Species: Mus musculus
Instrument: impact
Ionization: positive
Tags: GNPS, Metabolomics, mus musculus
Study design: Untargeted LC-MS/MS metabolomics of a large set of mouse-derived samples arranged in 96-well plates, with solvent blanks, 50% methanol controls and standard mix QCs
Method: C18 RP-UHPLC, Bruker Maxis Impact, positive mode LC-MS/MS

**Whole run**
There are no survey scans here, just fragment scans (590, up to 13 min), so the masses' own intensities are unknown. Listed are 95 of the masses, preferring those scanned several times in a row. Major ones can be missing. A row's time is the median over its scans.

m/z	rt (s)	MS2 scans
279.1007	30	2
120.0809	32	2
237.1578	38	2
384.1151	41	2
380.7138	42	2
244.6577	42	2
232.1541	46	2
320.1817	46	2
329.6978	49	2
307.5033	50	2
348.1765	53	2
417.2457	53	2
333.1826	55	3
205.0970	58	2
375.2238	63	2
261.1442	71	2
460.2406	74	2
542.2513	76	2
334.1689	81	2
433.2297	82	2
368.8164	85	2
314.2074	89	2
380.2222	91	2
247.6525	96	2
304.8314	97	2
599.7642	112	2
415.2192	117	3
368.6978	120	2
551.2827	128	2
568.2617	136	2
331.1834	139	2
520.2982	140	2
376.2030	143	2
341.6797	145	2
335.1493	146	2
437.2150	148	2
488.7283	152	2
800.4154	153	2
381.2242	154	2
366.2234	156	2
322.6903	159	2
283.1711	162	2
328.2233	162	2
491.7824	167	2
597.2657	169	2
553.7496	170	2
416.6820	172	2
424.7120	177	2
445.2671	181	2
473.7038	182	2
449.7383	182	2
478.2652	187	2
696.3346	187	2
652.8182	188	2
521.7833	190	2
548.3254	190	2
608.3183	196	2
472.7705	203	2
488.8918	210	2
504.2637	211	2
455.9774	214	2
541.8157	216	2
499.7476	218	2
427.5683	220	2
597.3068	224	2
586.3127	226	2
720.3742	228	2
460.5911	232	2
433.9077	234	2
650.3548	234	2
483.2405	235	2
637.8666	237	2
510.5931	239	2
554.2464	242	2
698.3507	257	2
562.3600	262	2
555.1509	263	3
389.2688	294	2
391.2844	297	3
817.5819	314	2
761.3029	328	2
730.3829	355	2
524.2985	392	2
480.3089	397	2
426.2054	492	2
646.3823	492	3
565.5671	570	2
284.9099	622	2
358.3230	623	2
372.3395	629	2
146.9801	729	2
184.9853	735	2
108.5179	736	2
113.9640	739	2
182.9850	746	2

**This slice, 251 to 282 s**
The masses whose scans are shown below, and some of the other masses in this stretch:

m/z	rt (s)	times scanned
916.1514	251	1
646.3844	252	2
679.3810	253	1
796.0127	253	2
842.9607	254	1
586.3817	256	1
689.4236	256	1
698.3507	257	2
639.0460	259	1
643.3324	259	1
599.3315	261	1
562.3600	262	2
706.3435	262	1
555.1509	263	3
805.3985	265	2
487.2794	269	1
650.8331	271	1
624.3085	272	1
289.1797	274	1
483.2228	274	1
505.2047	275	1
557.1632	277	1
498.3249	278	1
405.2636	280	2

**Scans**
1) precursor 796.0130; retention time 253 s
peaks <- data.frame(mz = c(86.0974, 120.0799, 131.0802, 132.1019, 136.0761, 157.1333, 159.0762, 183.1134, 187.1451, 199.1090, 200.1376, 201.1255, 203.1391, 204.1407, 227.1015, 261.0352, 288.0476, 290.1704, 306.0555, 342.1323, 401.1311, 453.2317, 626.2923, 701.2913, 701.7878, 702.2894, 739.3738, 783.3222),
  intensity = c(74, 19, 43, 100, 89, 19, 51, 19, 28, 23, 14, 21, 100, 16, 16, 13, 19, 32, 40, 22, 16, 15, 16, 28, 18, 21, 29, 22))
Small ions: 159.0762 C6H11N2O3+, 157.1333 C8H17N2O+, 132.1019 C6H14NO2+.

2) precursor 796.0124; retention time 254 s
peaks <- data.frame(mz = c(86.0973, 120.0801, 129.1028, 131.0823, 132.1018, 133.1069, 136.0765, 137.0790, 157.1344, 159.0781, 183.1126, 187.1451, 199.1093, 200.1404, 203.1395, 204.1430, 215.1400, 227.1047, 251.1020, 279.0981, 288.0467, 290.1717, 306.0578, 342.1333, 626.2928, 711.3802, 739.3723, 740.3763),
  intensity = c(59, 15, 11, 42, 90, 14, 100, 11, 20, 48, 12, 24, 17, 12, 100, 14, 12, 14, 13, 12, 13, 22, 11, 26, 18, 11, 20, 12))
Small ions: 132.1018 C6H14NO2+.

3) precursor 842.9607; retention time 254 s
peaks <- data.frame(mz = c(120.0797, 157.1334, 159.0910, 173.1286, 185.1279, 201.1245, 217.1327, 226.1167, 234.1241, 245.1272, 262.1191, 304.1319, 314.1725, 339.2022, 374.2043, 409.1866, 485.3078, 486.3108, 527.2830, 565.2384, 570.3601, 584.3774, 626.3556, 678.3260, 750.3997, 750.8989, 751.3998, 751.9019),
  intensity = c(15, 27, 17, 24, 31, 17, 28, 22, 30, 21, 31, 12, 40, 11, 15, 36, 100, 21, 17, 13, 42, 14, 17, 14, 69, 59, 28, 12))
Small ions: 173.1286 C8H17N2O2+, 159.0910 C10H11N2+, 157.1334 C8H17N2O+. Possible markers: 159.0910 (tryptophan immonium).

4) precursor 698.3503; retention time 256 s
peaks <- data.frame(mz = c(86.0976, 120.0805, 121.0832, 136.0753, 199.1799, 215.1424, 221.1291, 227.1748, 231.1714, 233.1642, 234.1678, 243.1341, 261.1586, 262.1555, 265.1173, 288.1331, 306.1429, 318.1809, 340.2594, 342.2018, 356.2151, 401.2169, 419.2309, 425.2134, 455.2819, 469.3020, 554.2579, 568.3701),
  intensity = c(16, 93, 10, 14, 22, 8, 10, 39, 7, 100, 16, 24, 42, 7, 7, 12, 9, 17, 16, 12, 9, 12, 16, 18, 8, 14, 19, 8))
Best ion formula, uncertain: C34H48N7O9+. Estimated probability 0.55.
Peaks: 199.1799: C11H23N2O+ | 215.1424: C15H19O+ | 221.1291: C12H17N2O2+ | 227.1748: C12H23N2O2+ | 233.1642: C14H21N2O+ | 262.1555: C14H20N3O2+ | 265.1173: C13H17N2O4+ | 288.1331: C15H18N3O3+ | 318.1809: C17H24N3O3+ | 340.2594: C18H34N3O3+ | 342.2018: C16H28N3O5+ | 425.2134: C18H29N6O6+ | 469.3020: C23H41N4O6+ | 554.2579: C23H36N7O9+

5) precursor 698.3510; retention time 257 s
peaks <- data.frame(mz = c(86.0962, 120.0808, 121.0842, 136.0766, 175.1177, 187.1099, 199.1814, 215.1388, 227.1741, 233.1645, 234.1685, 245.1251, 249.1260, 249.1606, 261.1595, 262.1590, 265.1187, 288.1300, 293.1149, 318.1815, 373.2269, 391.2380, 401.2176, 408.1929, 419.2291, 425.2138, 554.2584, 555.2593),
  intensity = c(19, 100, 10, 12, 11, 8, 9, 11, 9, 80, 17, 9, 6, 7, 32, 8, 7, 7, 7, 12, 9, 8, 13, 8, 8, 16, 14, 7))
Small ions: 86.0962 C5H12N+. Possible markers: 86.0962 (leucine or isoleucine immonium).

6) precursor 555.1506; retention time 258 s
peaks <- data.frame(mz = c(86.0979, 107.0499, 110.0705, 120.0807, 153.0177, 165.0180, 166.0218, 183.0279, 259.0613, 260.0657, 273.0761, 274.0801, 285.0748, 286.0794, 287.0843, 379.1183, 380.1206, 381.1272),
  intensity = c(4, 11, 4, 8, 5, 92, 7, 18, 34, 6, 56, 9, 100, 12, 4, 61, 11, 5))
Neutral losses: C6H8O6 to 379.1183.

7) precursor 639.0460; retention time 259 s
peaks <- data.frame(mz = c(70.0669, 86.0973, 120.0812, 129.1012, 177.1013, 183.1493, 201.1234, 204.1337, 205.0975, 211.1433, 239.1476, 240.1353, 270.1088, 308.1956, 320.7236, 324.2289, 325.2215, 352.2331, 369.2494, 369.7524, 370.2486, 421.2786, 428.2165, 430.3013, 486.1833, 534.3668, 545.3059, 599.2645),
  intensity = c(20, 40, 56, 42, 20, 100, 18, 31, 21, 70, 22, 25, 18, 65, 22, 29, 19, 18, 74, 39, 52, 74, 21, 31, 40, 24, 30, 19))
Unassigned.

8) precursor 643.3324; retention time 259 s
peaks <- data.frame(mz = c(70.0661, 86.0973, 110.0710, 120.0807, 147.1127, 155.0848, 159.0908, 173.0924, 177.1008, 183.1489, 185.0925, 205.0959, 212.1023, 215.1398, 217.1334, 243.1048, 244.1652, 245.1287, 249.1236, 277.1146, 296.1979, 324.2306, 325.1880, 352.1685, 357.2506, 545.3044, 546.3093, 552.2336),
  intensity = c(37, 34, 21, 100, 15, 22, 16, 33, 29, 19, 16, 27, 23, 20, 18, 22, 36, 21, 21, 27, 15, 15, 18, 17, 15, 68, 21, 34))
Small ions: 155.0848 C12H11+, 110.0710 C5H8N3+. Possible markers: 110.0710 (histidine immonium).

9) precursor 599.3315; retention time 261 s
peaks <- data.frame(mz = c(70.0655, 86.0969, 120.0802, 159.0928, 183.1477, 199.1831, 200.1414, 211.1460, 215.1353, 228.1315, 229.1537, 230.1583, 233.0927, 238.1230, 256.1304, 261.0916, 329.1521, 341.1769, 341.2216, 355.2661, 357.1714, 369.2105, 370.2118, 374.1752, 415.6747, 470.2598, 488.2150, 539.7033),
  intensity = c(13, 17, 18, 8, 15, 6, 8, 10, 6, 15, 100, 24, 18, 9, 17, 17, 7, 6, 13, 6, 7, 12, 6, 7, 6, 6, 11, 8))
Small ions: 86.0969 C5H12N+, 70.0655 C4H8N+. Possible markers: 86.0969 (leucine or isoleucine immonium).

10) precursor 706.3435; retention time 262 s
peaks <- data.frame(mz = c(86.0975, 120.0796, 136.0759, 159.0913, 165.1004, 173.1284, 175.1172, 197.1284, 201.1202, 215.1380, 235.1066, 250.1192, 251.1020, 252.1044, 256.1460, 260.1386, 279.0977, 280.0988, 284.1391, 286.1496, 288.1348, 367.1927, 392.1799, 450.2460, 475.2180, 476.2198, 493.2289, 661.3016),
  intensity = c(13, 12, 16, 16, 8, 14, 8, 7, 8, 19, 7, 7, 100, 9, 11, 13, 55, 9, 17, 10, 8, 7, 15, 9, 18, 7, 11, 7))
Small ions: 173.1284 C8H17N2O2+, 159.0913 C10H11N2+. Possible markers: 159.0913 (tryptophan immonium).

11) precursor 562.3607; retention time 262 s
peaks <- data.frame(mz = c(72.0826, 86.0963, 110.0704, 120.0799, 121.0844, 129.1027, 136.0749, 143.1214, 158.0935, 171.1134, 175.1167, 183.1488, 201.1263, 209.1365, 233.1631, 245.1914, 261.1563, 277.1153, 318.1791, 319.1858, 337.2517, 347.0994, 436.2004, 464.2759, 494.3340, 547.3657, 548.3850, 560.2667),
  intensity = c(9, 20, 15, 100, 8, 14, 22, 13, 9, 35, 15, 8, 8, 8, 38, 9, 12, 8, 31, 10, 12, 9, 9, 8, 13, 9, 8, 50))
Best ion formula, uncertain: C29H48N5O6+. Estimated probability 0.64.
Peaks: 86.0963: C5H12N+ | 110.0704: C5H8N3+ | 171.1134: C8H15N2O2+ | 183.1488: C10H19N2O+ | 261.1563: C10H21N4O4+ | 277.1153: C9H17N4O6+ | 319.1858: C14H27N2O6+ | 337.2517: C24H33O+ | 464.2759: C24H38N3O6+ (C5H10N2 lost) | 494.3340: C25H44N5O5+ (C4H4O lost)

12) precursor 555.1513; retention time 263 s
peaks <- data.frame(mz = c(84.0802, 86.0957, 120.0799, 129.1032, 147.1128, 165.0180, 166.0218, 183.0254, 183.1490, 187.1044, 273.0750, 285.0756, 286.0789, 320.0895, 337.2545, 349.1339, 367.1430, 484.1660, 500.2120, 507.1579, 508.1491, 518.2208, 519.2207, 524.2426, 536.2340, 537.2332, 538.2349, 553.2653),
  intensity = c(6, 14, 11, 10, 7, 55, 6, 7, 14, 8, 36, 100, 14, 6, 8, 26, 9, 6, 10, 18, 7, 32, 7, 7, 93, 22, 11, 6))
Small ions: 86.0957 C5H12N+, 84.0802 C5H10N+.

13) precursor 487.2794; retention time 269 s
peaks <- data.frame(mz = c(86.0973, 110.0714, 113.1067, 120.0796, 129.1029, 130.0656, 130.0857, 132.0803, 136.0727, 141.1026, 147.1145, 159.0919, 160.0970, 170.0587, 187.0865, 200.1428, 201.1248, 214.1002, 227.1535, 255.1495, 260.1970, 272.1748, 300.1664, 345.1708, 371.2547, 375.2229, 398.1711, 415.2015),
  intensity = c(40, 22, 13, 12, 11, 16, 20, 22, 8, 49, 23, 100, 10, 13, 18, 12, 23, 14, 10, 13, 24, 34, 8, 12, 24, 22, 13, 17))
Small ions: 159.0919 C10H11N2+, 141.1026 C7H13N2O+, 132.0803 C9H10N+, 130.0656 C9H8N+, 113.1067 C6H13N2+, 110.0714 C5H8N3+. Possible markers: 159.0919 (tryptophan immonium), 130.0656 (indole methylene), 110.0714 (histidine immonium).

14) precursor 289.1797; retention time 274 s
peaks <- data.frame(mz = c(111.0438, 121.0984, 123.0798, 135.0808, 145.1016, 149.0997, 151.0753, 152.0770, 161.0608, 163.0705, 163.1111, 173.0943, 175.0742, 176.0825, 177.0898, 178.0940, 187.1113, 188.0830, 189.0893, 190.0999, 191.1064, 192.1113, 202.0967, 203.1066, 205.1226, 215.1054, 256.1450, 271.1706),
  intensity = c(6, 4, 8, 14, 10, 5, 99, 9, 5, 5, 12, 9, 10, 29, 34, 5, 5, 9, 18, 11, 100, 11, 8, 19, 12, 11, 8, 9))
C18H25O3+; most likely C18H24O3 as [M+H]+. No structure assigned. Estimated probability 0.87.
Peaks: 111.0438: C6H7O2+ | 123.0798: C8H11O+ | 135.0808: C9H11O+ | 145.1016: C11H13+ | 151.0753: C9H11O2+ | 163.1111: C11H15O+ | 176.0825: C11H12O2+• | 187.1113: C13H15O+ | 191.1064: C12H15O2+ (C6H10O lost) | 203.1066: C13H15O2+ (C5H10O lost) | 205.1226: C13H17O2+ (C5H8O lost)

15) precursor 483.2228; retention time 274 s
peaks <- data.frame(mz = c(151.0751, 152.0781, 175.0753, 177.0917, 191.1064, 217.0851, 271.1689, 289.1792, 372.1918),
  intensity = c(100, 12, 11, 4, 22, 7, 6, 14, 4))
C24H35O10+; most likely C24H34O10 as [M+H]+. No structure assigned. Estimated probability 0.92.
Peaks: 151.0751: C9H11O2+ | 175.0753: C11H11O2+ | 177.0917: C11H13O2+ | 191.1064: C12H15O2+ | 217.0851: C13H13O3+ | 271.1689: C18H23O2+ | 289.1792: C18H25O3+

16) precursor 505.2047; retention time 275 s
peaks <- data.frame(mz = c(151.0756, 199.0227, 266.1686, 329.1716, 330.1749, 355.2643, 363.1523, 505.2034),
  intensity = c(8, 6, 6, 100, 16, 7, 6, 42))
Comes out with scan 15, and the two masses fit one molecule, C24H34O10, as [M+H]+ there and [M+Na]+ here. That would make the ion C24H34NaO10+.
Peaks: 151.0756: C9H11O2+ | 199.0227: C8H7O6+ | 329.1716: C18H26NaO4+ | 505.2034: C24H34NaO10+ (precursor)

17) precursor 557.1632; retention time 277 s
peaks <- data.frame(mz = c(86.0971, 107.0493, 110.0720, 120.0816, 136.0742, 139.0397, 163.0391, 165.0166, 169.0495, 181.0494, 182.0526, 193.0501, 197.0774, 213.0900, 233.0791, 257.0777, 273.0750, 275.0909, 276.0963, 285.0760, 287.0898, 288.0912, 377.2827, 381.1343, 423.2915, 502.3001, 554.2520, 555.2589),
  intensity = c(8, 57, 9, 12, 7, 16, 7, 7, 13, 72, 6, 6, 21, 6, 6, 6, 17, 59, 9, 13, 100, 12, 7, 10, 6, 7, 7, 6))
Small ions: 107.0493 C7H7O+, 86.0971 C5H12N+.

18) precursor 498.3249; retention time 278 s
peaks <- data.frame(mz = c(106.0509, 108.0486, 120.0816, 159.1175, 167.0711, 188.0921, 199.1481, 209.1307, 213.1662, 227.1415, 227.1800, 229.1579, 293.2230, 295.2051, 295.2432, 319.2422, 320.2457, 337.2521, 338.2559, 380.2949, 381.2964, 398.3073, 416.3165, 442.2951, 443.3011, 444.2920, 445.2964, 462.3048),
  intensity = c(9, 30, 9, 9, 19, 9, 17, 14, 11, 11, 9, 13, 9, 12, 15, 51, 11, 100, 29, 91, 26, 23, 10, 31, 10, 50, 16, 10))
Likely CC(CCC(=O)NCCS(C)=O)C1CCC2C3C(O)CC4CC(O)CCC4(C)C3CC(O)C12C (C27H47NO5S, [M+H]+). Estimated probability 0.74. Likely class: Steroids and steroid derivatives.
Ranked candidates for C27H47NO5S [M+H]+: CC(CCC(=O)NCCS(C)=O)C1CCC2C3C(O)CC4CC(O)CCC4(C)C3CC(O)C12C (74%) | none of these (26%)
Peaks: 108.0486: C3H10NOS+ | 159.1175: C12H15+ | 167.0711: C9H11O3+ | 188.0921: C8H14NO4+ | 199.1481: C15H19+ | 213.1662: C13H25S+ | 227.1800: C17H23+ | 229.1579: C16H21O+ | 319.2422: C24H31+ | 337.2521: C24H33O+ | 380.2949: C26H38NO+ | 398.3073: C23H44NO2S+ | 416.3165: C26H42NO3+ | 444.2920: C27H42NO2S+ (3 H2O lost) | 462.3048: C27H44NO3S+ (2 H2O lost)

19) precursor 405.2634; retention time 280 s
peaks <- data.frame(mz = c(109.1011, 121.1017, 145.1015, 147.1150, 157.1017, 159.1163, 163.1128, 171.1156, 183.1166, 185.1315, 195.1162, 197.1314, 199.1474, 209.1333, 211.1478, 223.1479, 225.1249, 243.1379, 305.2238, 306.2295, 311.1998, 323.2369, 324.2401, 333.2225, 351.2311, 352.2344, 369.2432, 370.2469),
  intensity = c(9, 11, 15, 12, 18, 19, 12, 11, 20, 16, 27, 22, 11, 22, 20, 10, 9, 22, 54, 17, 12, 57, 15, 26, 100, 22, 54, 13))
[M+H]+, C24H36O5, CC(CCC(=O)O)C1CCC2C3C(=O)CC4CC(O)CCC4(C)C3CC(=O)C12C, 3a-7,12-diketo-cholanic-acid [level 2]. Class: Lipids and lipid-like molecules > Steroids and steroid derivatives.
Peaks: 145.1015: C11H13+ | 157.1017: C12H13+ | 159.1163: C12H15+ | 183.1166: C14H15+ | 185.1315: C14H17+ | 195.1162: C15H15+ | 197.1314: C15H17+ | 199.1474: C15H19+ | 209.1333: C16H17+ | 211.1478: C16H19+ | 243.1379: C16H19O2+ | 311.1998: C21H27O2+ | 323.2369: C23H31O+ | 333.2225: C24H29O+ | 351.2311: C24H31O2+ (3 H2O lost) | 369.2432: C24H33O3+ (2 H2O lost)

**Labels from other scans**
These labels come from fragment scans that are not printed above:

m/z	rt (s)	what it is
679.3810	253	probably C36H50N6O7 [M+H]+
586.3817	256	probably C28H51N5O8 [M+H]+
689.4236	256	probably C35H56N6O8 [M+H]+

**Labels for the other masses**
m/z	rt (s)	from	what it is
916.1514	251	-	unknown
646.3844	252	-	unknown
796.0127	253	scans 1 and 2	unknown
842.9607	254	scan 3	unknown
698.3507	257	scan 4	tentatively C34H48N7O9+
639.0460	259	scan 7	unknown
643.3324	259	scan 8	unknown
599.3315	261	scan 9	unknown
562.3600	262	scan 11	tentatively C29H48N5O6+
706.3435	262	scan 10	unknown
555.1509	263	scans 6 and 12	unknown
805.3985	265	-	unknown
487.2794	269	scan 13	unknown
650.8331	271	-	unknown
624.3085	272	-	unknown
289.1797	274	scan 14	probably C18H24O3 [M+H]+
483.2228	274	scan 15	probably C24H34O10 [M+H]+
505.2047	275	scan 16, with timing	probably [M+Na]+ of the molecule that gives 483.2228 (C24H34O10)
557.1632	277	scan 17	unknown
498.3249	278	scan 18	likely CC(CCC(=O)NCCS(C)=O)C1CCC2C3C(O)CC4CC(O)CCC4(C)C3CC(O)C12C, C27H47NO5S [M+H]+
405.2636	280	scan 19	putatively 3a-7,12-diketo-cholanic-acid, C24H36O5 [M+H]+

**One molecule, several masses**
- At 274 s, 2 masses probably come from one molecule, C24H34O10: 483.2228 [M+H]+ and 505.2047 [M+Na]+.